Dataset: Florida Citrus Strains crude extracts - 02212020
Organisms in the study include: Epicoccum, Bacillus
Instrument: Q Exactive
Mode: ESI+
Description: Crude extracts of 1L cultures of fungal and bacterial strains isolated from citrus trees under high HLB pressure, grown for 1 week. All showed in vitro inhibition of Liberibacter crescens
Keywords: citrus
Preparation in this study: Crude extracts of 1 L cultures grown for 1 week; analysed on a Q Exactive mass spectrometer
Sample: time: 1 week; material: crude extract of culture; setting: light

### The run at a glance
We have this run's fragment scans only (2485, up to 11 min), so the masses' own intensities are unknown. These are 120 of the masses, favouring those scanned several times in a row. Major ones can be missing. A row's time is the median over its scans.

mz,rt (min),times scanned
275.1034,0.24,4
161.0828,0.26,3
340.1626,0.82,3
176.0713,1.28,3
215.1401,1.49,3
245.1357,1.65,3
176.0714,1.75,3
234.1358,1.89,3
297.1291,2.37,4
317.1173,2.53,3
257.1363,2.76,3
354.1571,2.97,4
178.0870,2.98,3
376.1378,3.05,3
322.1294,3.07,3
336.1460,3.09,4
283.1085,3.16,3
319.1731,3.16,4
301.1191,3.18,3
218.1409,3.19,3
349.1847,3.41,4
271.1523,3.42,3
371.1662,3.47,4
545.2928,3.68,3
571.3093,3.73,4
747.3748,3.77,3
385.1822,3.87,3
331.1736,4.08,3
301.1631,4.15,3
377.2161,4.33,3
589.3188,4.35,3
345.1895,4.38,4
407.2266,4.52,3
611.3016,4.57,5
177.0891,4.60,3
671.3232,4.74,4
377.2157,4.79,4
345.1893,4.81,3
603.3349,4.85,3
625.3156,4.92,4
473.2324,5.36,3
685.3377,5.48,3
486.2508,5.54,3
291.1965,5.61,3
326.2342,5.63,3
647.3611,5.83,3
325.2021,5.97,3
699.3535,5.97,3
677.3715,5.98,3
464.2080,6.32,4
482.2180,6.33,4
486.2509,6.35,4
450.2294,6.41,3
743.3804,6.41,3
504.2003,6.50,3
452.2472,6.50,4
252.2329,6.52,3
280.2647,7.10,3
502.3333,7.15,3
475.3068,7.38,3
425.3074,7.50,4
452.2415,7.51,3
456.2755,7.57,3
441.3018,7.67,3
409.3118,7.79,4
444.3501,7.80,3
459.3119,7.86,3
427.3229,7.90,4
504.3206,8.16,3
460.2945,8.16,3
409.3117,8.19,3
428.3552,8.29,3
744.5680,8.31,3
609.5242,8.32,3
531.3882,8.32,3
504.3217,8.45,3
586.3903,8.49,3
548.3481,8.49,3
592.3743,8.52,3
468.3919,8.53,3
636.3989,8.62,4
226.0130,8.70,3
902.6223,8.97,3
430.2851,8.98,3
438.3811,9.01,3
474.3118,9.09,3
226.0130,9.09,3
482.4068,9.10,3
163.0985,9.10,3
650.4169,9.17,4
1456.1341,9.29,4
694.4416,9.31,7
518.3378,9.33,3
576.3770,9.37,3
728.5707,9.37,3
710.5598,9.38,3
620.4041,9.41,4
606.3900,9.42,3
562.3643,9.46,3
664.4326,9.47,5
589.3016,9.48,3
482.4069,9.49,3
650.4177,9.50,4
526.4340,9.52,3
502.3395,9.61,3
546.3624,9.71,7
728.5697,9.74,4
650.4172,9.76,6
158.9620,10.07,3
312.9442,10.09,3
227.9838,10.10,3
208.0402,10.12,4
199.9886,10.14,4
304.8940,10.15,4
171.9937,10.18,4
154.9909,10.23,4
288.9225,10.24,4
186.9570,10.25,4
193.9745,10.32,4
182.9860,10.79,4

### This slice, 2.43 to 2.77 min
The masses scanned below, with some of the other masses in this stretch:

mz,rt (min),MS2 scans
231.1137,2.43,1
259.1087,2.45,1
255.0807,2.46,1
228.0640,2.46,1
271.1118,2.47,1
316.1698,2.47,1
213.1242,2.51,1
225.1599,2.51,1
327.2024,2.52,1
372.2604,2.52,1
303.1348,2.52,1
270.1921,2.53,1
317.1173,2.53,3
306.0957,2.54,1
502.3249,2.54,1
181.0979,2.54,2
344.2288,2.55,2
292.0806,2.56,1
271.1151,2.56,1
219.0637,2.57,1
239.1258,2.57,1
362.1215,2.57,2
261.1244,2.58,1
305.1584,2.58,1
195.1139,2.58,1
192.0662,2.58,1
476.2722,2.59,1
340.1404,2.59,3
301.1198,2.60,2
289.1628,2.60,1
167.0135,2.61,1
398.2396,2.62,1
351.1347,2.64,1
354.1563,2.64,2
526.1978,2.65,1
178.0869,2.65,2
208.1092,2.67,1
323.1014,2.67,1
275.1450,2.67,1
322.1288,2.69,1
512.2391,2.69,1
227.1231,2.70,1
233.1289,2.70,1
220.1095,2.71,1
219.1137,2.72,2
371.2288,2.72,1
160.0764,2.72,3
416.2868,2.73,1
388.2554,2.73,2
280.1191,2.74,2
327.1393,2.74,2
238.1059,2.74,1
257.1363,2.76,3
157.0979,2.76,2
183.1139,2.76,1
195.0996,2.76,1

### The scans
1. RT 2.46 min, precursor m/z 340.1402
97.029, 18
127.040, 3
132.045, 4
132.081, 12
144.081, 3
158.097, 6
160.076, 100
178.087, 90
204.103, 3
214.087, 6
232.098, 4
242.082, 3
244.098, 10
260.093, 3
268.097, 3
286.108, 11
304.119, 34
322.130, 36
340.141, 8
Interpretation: Ion C16H22NO7+, likely [M+H]+ of C16H21NO7; structure open. (p = 0.97).
Fragment ions: 97.029: C5H5O2+; 132.045: C8H6NO+; 132.081: C9H10N+; 158.097: C11H12N+ (C5H10O7 lost); 160.076: C10H10NO+ (C6H12O6 lost); 178.087: C10H12NO2+ (C6H10O5 lost); 214.087: C13H12NO2+; 232.098: C13H14NO3+ (C3H8O4 lost); 244.098: C14H14NO3+; 286.108: C16H16NO4+ (3 H2O lost); 304.119: C16H18NO5+ (2 H2O lost); 322.130: C16H20NO6+ (H2O lost); 340.141: precursor

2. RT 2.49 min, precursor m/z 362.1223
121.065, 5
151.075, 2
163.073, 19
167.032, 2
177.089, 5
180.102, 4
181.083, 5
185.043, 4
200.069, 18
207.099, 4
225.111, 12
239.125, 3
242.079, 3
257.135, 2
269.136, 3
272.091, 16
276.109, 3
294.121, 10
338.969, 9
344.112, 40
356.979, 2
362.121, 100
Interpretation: Elutes with scan 1, and together they fit one molecule, C16H21NO7, as [M+H]+ there and [M+Na]+ here. That would make the ion C16H21NNaO7+.
Fragment ions: 121.065: C8H9O+; 151.075: C7H12NaO2+; 163.073: C8H12NaO2+ (C8H9NO5 lost); 167.032: C6H8NaO4+ (C10H13NO3 lost); 177.089: C9H14NaO2+ (C7H7NO5 lost); 180.102: C10H14NO2+ (C6H7NaO5 lost); 185.043: C6H10NaO5+ (C10H11NO2 lost); 200.069: C10H11NNaO2+ (C6H10O5 lost); 225.111: C10H18NaO4+ (C6H3NO3 lost); 242.079: C12H13NNaO3+ (C4H8O4 lost); 272.091: C13H15NNaO4+ (C3H6O3 lost); 276.109: C11H18NO7+ (C5H3Na lost); 344.112: C16H19NNaO6+ (H2O lost); 362.121: precursor

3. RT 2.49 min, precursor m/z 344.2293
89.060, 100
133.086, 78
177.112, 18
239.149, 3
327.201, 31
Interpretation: Best structure, with high confidence: heptaethylene glycol, OCCOCCOCCOCCOCCOCCOCCO (C14H30O8, [M+NH4]+). (p = 0.96).
Structure candidates for C14H30O8 [M+NH4]+, most likely first: 96% heptaethylene glycol, OCCOCCOCCOCCOCCOCCOCCO; 4% something else
Fragment ions: 89.060: C4H9O2+ (*CCOCCO); 133.086: C6H13O3+ (*CCOCCOCCO); 177.112: C8H17O4+ (*CCOCCOCCOCCO)

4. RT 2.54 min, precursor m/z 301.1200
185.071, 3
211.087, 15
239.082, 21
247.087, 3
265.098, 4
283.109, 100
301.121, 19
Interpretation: [M+H]+ of C16H16N2O4; best candidate, uncertain: 3,4,5-trihydroxy-1-(9H-pyrido[3,4-b]indol-1-yl)pentan-1-one, O=C(CC(O)C(O)CO)c1nccc2c1[nH]c1ccccc12. (p = 0.64). Class: Harmala alkaloids.
Structure candidates for C16H16N2O4 [M+H]+, most likely first: 64% 3,4,5-trihydroxy-1-(9H-pyrido[3,4-b]indol-1-yl)pentan-1-one, O=C(CC(O)C(O)CO)c1nccc2c1[nH]c1ccccc12; 3% 3,4,5-trihydroxy-2-(9H-pyrido[3,4-b]indol-1-yl)pentanal, O=CC(c1nccc2c1[nH]c1ccccc12)C(O)C(O)CO; 33% something else
Fragment ions: 211.087: C13H11N2O+ (C3H6O3 lost); 239.082: C14H11N2O2+ (C2H6O2 lost); 283.109: C16H15N2O3+ (H2O lost); 301.121: precursor

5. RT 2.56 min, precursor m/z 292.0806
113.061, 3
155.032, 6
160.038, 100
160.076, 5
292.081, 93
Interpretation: Ion C12H15NNaO6+, likely [M+Na]+ of C12H15NO6; structure open. (p = 0.98).
Structure candidates for C12H15NO6 [M+Na]+, most likely first: 11% Nc1ccccc1C(=O)OC1OC(CO)C(O)C1O; 89% something else
Fragment ions: 155.032: C5H8NaO4+ (C7H7NO2 lost); 160.038: C7H7NNaO2+ (C5H8O4 lost); 160.076: C10H10NO+ (C2H5NaO5 lost); 292.081: precursor

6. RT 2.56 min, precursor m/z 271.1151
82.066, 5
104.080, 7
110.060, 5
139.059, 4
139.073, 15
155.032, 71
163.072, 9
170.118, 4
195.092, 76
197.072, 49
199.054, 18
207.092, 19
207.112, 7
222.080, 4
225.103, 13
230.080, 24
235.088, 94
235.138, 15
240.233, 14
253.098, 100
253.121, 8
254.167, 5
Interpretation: Neutral losses: HCl to 235.138, C5H8O4 to 139.073. No confident formula. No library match.

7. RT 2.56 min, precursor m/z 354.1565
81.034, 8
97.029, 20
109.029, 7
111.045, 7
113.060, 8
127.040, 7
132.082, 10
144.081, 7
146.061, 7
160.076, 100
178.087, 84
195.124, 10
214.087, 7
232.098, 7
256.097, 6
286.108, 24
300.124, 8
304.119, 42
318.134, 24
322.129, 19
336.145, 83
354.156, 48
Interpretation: Ion C17H24NO7+, likely [M+H]+ of C17H23NO7; structure open. (p = 0.94).
Fragment ions: 81.034: C5H5O+; 97.029: C5H5O2+; 109.029: C6H5O2+; 111.045: C6H7O2+; 113.060: C6H9O2+; 127.040: C6H7O3+; 132.082: C9H10N+; 144.081: C10H10N+; 146.061: C9H8NO+; 160.076: C10H10NO+ (C7H14O6 lost); 178.087: C10H12NO2+ (C7H12O5 lost); 195.124: C8H19O5+ (C9H5NO2 lost); 232.098: C13H14NO3+ (C4H10O4 lost); 286.108: C16H16NO4+; 300.124: C17H18NO4+ (3 H2O lost); 304.119: C16H18NO5+; 318.134: C17H20NO5+ (2 H2O lost); 322.129: C16H20NO6+ (CH4O lost); 336.145: C17H22NO6+ (H2O lost); 354.156: precursor

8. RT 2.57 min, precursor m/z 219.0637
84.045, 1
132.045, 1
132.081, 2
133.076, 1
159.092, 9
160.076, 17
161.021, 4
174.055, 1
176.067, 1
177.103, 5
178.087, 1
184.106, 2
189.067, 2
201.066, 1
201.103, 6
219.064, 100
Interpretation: Tentative composition C10H12NaO4+.

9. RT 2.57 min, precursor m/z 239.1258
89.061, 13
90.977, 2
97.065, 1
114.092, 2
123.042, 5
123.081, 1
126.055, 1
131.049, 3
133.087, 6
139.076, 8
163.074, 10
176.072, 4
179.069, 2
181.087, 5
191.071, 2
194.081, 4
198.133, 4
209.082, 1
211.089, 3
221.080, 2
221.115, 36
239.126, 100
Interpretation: Ion C11H20NaO4+, likely [M+Na]+ of C11H20O4; structure open.

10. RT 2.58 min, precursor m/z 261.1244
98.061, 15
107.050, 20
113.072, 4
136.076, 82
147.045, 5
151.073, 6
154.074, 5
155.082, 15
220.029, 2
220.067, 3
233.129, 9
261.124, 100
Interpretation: Tentative: cyclo(tyrosyl-prolyl) (C14H16N2O3, [M+H]+), O=C1NC(Cc2ccc(O)cc2)C(=O)N2CCCC12, or a close isomer.
Fragment ions: 98.061: C5H8NO+ (C9H9NO2 lost); 107.050: C7H7O+ (C7H10N2O2 lost); 113.072: C5H9N2O+ (C9H8O2 lost); 136.076: C8H10NO+ (C6H7NO2 lost); 147.045: C9H7O2+ (C5H10N2O lost); 155.082: C7H11N2O2+ (C7H6O lost); 233.129: C13H17N2O2+ (CO lost); 261.124: precursor

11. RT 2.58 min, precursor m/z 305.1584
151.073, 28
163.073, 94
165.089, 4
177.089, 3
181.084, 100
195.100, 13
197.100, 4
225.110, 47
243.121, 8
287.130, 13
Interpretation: Tentative formulas, best first: C12H26NaO7+ 0.50. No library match.

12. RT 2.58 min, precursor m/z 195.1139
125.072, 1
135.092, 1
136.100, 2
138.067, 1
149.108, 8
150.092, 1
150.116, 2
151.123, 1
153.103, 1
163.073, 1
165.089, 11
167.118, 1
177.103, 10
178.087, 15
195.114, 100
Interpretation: Tentative composition C10H15N2O2+. Another ion of the same compound would help confirm this. (p = 0.65).
Fragment ions: 125.072: C6H9N2O+ (C4H6O lost); 135.092: C8H11N2+ (C2H4O2 lost); 136.100: C8H12N2+•; 149.108: C9H13N2+ (CH2O2 lost); 150.092: C9H12NO+ (CH3NO lost); 150.116: C9H14N2+•; 151.123: C9H15N2+ (CO2 lost); 153.103: C8H13N2O+ (C2H2O lost); 167.118: C9H15N2O+ (CO lost); 177.103: C10H13N2O+ (H2O lost); 178.087: C10H12NO2+ (NH3 lost); 195.114: precursor

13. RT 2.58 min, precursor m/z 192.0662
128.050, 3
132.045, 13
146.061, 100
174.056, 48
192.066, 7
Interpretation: Likely (2-oxo-2,3-dihydro-1H-indol-3-yl)acetic acid, O=C(O)CC1C(O)=Nc2ccccc21 (C10H9NO3, [M+H]+). (p = 0.78).
Structure candidates for C10H9NO3 [M+H]+, most likely first: 78% (2-oxo-2,3-dihydro-1H-indol-3-yl)acetic acid, O=C(O)CC1C(O)=Nc2ccccc21; 3% 4-hydroxy-1,2-dihydroquinoline-2-carboxylic acid, O=C(O)C1C=C(O)c2ccccc2N1; 19% something else
Fragment ions: 132.045: C8H6NO+ (*C1C(O)=Nc2ccccc21); 146.061: C9H8NO+ (CH2O2 lost); 174.056: C10H8NO2+ (H2O lost); 192.066: precursor

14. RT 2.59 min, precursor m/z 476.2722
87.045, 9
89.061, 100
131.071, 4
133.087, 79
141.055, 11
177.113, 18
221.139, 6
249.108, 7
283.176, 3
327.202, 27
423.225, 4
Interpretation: Ion C19H42NO12+, likely [M+NH4]+ of C19H38O12; structure open. (p = 0.78).
Structure candidates for C19H38O12 [M+NH4]+, most likely first: 14% OCCOCCOCCOCCOCCOCCOCCOC1OCC(O)C(O)C1O (in silico); 3% OCCOCCOCCOCCOCCOCCOCCOC1OC(CO)C(O)C1O (in silico); 83% something else
Fragment ions: 87.045: C4H7O2+; 89.061: C4H9O2+; 133.087: C6H13O3+; 141.055: C7H9O3+; 177.113: C8H17O4+; 221.139: C10H21O5+; 327.202: C14H31O8+ (C5H11NO4 lost); 423.225: C19H35O10+ (2 H2O + NH3 lost)

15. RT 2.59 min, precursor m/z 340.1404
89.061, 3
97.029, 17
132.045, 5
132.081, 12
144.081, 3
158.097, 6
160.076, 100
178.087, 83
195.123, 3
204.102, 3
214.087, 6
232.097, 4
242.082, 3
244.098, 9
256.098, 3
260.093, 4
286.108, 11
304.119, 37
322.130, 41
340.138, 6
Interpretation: Ion C16H22NO7+, likely [M+H]+ of C16H21NO7; structure open. (p = 0.97).
Fragment ions: 97.029: C5H5O2+; 132.045: C8H6NO+; 132.081: C9H10N+; 158.097: C11H12N+ (C5H10O7 lost); 160.076: C10H10NO+ (C6H12O6 lost); 178.087: C10H12NO2+ (C6H10O5 lost); 214.087: C13H12NO2+; 244.098: C14H14NO3+; 286.108: C16H16NO4+ (3 H2O lost); 304.119: C16H18NO5+ (2 H2O lost); 322.130: C16H20NO6+ (H2O lost); 340.138: precursor

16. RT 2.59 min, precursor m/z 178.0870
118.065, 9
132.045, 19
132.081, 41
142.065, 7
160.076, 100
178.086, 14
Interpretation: Ion C10H12NO2+, likely [M+H]+ of C10H11NO2; structure open. (p = 0.90).
Structure candidates for C10H11NO2 [M+H]+, most likely first: 9% 3-(2-hydroxyethyl)-1,3-dihydroindol-2-one, O=C1Nc2ccccc2C1CCO; 8% 3-hydroxy-1,3,4,5-tetrahydro-1-benzazepin-2-one, O=C1Nc2ccccc2CCC1O; 4% 3a-Hydroxyfuroindoline, OC12CCOC1Nc1ccccc12; 3% CC1c2ccccc2NC(=O)C1O (in silico); 76% something else
Fragment ions: 118.065: C8H8N+ (C2H4O2 lost); 132.045: C8H6NO+ (C2H6O lost); 132.081: C9H10N+ (CH2O2 lost); 142.065: C10H8N+ (2 H2O lost); 160.076: C10H10NO+ (H2O lost); 178.086: precursor

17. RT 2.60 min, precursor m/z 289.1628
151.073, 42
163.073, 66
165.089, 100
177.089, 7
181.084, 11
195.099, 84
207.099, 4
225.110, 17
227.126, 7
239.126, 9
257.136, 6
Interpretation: [M+H]+ of C10H20N6O4; a weak lead is COCNc1nc(NCOC)nc(N(CO)COC)n1 or something close to it. (p = 0.50).
Structure candidates for C10H20N6O4 [M+H]+, most likely first: 33% COCNc1nc(NCOC)nc(N(CO)COC)n1; 23% COCN(CO)c1nc(N)nc(N(COC)COC)n1; 44% something else
Fragment ions: 163.073: C5H11N2O4+ (C5H10N4 lost); 165.089: C5H13N2O4+ (C5H8N4 lost); 195.099: C7H11N6O+; 225.110: C8H13N6O2+; 227.126: C8H15N6O2+ (C2H6O2 lost); 239.126: C9H15N6O2+; 257.136: C9H17N6O3+ (CH4O lost)

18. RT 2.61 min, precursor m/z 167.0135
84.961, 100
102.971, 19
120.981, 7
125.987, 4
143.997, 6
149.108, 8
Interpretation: Reads as inorganic or metal-containing ion. (p = 0.80)

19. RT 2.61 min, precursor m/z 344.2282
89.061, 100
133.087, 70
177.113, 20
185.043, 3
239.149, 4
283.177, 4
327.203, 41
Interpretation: Best structure, with high confidence: heptaethylene glycol, OCCOCCOCCOCCOCCOCCOCCO (C14H30O8, [M+NH4]+). (p = 0.96).
Structure candidates for C14H30O8 [M+NH4]+, most likely first: 96% heptaethylene glycol, OCCOCCOCCOCCOCCOCCOCCO; 4% something else
Fragment ions: 89.061: C4H9O2+ (*CCOCCO); 133.087: C6H13O3+ (*CCOCCOCCO); 177.113: C8H17O4+ (*CCOCCOCCOCCO); 327.203: C14H31O8+ (NH3 lost)

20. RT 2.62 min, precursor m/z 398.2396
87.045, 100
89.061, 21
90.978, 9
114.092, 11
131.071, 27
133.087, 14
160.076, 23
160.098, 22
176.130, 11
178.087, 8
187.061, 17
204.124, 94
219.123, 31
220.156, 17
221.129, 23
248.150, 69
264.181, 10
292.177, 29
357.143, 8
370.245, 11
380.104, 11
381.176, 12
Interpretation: Tentative composition C17H36NO9+. (p = 0.60).
Fragment ions: 87.045: C4H7O2+; 89.061: C4H9O2+; 114.092: C6H12NO+; 131.071: C6H11O3+; 133.087: C6H13O3+; 160.076: C10H10NO+; 160.098: C7H14NO3+; 176.130: C8H18NO3+; 178.087: C10H12NO2+; 187.061: C8H11O5+; 204.124: C9H18NO4+ (C8H18O5 lost); 219.123: C10H19O5+ (C7H17NO4 lost); 220.156: C10H22NO4+ (C7H14O5 lost); 248.150: C11H22NO5+ (C6H14O4 lost); 264.181: C12H26NO5+ (C5H10O4 lost); 292.177: C13H26NO6+ (C4H10O3 lost); 370.245: C16H36NO8+ (CO lost)

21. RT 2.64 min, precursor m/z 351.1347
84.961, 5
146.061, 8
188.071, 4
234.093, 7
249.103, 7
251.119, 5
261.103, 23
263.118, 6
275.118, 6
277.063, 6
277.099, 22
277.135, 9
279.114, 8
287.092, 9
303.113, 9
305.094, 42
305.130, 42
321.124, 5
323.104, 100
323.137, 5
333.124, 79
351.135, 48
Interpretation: Ion C20H19N2O4+, likely [M+H]+ of C20H18N2O4; structure open. (p = 0.78).
Fragment ions: 146.061: C9H8NO+; 188.071: C11H10NO2+ (C9H9NO2 lost); 234.093: C16H12NO+ (C4H7NO3 lost); 249.103: C16H13N2O+ (C4H6O3 lost); 251.119: C16H15N2O+ (C4H4O3 lost); 261.103: C17H13N2O+ (C3H6O3 lost); 263.118: C17H15N2O+ (C3H4O3 lost); 277.063: C16H9N2O3+ (C4H10O lost); 277.099: C17H13N2O2+ (C3H6O2 lost); 277.135: C18H17N2O+ (C2H2O3 lost); 279.114: C17H15N2O2+ (C3H4O2 lost); 303.113: C19H15N2O2+ (CH4O2 lost); 305.094: C18H13N2O3+ (C2H6O lost); 305.130: C19H17N2O2+ (CH2O2 lost); 321.124: C19H17N2O3+ (CH2O lost); 323.104: C18H15N2O4+ (C2H4 lost); 333.124: C20H17N2O3+ (H2O lost); 351.135: precursor

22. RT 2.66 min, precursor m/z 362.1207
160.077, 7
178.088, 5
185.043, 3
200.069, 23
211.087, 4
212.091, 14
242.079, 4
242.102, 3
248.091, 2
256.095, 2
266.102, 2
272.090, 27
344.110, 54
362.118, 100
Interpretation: This mass peaks at the same time as that of scan 1, and the two masses fit one molecule, C16H21NO7, as [M+H]+ there and [M+Na]+ here. From this scan alone: Neutral losses: H2O to 344.110. Tentative formulas, best first: C13H20N3O9+ 0.64. Top candidate: [M+H]+ of C13H19N3O9. If C13H20N3O9+: assigned product ions: 344.110 C13H18N3O8+, 178.088 C10H12NO2+, 160.077 C10H10NO+. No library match.

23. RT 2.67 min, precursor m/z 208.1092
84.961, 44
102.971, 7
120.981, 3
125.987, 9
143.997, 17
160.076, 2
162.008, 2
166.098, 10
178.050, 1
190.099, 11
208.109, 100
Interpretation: Neutral losses: H2O to 190.099, C2H2O to 166.098. Low-mass fragments fit 166.098 C8H12N3O+. No confident formula. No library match.

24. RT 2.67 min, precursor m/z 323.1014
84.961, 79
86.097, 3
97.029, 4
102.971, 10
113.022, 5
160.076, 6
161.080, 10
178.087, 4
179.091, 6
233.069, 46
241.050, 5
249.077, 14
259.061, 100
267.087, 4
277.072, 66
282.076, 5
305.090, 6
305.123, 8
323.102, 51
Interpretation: Comes out with scan 4, and together they fit one molecule, C16H16N2O4, as [M+H]+ there and [M+Na]+ here. The ion is then C16H16N2NaO4+.
Fragment ions: 97.029: C5H5O2+; 113.022: C3H6NaO3+; 160.076: C10H10NO+ (C6H6NNaO3 lost); 233.069: C13H10N2NaO+ (C3H6O3 lost); 241.050: C14H9O4+ (C2H7N2Na lost); 249.077: C14H12NNaO2+•; 277.072: C15H12NNaO3+•; 282.076: C14H13NNaO4+ (C2H3N lost); 323.102: precursor

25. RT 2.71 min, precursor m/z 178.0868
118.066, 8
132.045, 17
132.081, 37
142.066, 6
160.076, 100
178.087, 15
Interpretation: The ion is C10H12NO2+. (p = 1.00).
Fragment ions: 118.066: C8H8N+ (C2H4O2 lost); 132.045: C8H6NO+ (C2H6O lost); 132.081: C9H10N+ (CH2O2 lost); 142.066: C10H8N+ (2 H2O lost); 160.076: C10H10NO+ (H2O lost); 178.087: precursor

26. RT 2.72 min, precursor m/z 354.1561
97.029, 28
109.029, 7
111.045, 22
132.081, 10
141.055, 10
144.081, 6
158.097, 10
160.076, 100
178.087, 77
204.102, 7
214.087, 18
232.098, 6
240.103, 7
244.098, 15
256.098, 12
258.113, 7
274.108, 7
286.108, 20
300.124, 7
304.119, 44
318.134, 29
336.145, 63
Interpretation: Ion C17H24NO7+, likely [M+H]+ of C17H23NO7; structure open. (p = 0.95).
Fragment ions: 97.029: C5H5O2+; 109.029: C6H5O2+; 111.045: C6H7O2+; 132.081: C9H10N+; 141.055: C7H9O3+; 144.081: C10H10N+; 158.097: C11H12N+ (C6H12O7 lost); 160.076: C10H10NO+ (C7H14O6 lost); 178.087: C10H12NO2+ (C7H12O5 lost); 232.098: C13H14NO3+ (C4H10O4 lost); 240.103: C15H14NO2+; 244.098: C14H14NO3+; 256.098: C15H14NO3+; 258.113: C15H16NO3+; 274.108: C15H16NO4+; 286.108: C16H16NO4+; 300.124: C17H18NO4+ (3 H2O lost); 304.119: C16H18NO5+; 318.134: C17H20NO5+ (2 H2O lost); 336.145: C17H22NO6+ (H2O lost)

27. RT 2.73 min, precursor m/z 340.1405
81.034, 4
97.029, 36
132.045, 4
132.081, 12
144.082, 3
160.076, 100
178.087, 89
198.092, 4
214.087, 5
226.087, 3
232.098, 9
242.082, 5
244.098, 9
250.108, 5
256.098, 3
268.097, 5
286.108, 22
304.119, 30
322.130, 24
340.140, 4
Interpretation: Ion C16H22NO7+, likely [M+H]+ of C16H21NO7; structure open. (p = 0.97).
Fragment ions: 97.029: C5H5O2+; 132.045: C8H6NO+; 132.081: C9H10N+; 160.076: C10H10NO+ (C6H12O6 lost); 178.087: C10H12NO2+ (C6H10O5 lost); 214.087: C13H12NO2+; 232.098: C13H14NO3+ (C3H8O4 lost); 242.082: C14H12NO3+; 244.098: C14H14NO3+; 250.108: C13H16NO4+ (C3H6O3 lost); 268.097: C16H14NO3+; 286.108: C16H16NO4+ (3 H2O lost); 304.119: C16H18NO5+ (2 H2O lost); 322.130: C16H20NO6+ (H2O lost); 340.140: precursor

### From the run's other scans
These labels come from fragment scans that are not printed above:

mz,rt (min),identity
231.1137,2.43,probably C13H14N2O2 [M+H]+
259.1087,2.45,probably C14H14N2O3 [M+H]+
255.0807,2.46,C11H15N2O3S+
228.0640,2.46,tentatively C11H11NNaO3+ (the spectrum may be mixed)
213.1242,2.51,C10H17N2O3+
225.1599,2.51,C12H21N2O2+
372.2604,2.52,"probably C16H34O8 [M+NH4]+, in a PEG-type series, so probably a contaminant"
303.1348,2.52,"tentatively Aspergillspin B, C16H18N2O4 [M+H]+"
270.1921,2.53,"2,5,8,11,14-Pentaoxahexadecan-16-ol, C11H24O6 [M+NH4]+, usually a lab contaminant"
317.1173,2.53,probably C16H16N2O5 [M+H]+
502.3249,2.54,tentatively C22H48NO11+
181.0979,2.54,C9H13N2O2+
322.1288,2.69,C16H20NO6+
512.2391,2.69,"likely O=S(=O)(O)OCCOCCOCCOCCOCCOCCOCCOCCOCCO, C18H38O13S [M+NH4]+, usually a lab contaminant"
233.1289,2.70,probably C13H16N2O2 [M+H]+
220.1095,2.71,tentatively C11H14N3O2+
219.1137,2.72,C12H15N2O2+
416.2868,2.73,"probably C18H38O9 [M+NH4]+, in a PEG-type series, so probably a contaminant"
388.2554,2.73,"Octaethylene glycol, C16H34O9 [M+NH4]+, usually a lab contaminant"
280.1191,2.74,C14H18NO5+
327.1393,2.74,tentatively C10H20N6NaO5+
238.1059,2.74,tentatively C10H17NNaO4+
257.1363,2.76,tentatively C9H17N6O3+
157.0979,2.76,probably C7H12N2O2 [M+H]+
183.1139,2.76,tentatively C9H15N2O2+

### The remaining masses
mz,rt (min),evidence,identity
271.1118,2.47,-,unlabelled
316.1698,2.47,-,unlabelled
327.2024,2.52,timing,"probably [M+H]+ of the molecule that gives 344.2288 (heptaethylene glycol), usually a lab contaminant"
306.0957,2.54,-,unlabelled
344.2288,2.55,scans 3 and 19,"heptaethylene glycol, C14H30O8 [M+NH4]+, usually a lab contaminant"
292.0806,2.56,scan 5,probably C12H15NO6 [M+Na]+
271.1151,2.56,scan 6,unlabelled
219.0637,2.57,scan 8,tentatively C10H12NaO4+
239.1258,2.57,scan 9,probably C11H20O4 [M+Na]+
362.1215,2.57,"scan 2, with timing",probably [M+Na]+ of the molecule that gives 340.1404 (C16H21NO7)
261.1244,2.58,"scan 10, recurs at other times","tentatively cyclo(tyrosyl-prolyl) or an isomer, C14H16N2O3 [M+H]+ (perhaps background, or a peak's tail)"
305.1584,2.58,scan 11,unlabelled
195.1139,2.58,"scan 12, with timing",probably [M+NH4]+ of the molecule that gives 178.0869 (C10H11NO2)
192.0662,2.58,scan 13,"likely (2-oxo-2,3-dihydro-1H-indol-3-yl)acetic acid, C10H9NO3 [M+H]+"
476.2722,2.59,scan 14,probably C19H38O12 [M+NH4]+
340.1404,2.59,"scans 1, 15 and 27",probably C16H21NO7 [M+H]+
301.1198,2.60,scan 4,"tentatively 3,4,5-trihydroxy-1-(9H-pyrido[3,4-b]indol-1-yl)pentan-1-one, C16H16N2O4 [M+H]+"
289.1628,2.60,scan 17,"tentatively COCNc1nc(NCOC)nc(N(CO)COC)n1 or an isomer, C10H20N6O4 [M+H]+, usually a lab contaminant"
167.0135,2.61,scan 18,probably an inorganic or metal-containing ion
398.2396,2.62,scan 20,tentatively C17H36NO9+
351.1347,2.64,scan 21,probably C20H18N2O4 [M+H]+
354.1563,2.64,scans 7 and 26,probably C17H23NO7 [M+H]+
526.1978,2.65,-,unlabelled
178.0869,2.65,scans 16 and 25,probably C10H11NO2 [M+H]+
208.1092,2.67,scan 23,unlabelled
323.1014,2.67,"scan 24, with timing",probably [M+Na]+ of the molecule that gives 301.1198 (C16H16N2O4)
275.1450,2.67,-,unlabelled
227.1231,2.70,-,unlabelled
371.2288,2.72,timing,"probably [M+H]+ of the molecule that gives 388.2554 (Octaethylene glycol), usually a lab contaminant"
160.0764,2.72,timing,probably [M+H-H2O]+ of the molecule that gives 178.0869 (C10H11NO2)
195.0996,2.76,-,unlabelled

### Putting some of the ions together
- At 2.55 min, 2 masses probably come from one molecule, heptaethylene glycol (C14H30O8), usually a lab contaminant: 344.2288 [M+NH4]+ and 327.2024 [M+H]+.
- At 2.59 min, 2 masses probably come from one molecule, C16H21NO7: 340.1404 [M+H]+ and 362.1215 [M+Na]+.
- At 2.60 min, 2 masses probably come from one molecule, tentatively 3,4,5-trihydroxy-1-(9H-pyrido[3,4-b]indol-1-yl)pentan-1-one (C16H16N2O4): 301.1198 [M+H]+ and 323.1014 [M+Na]+.
- At 2.65 min, 3 masses probably come from one molecule, C10H11NO2: 178.0869 [M+H]+, 195.1139 [M+NH4]+ and 160.0764 [M+H-H2O]+.
- At 2.73 min, 2 masses probably come from one molecule, Octaethylene glycol (C16H34O9), usually a lab contaminant: 388.2554 [M+NH4]+ and 371.2288 [M+H]+.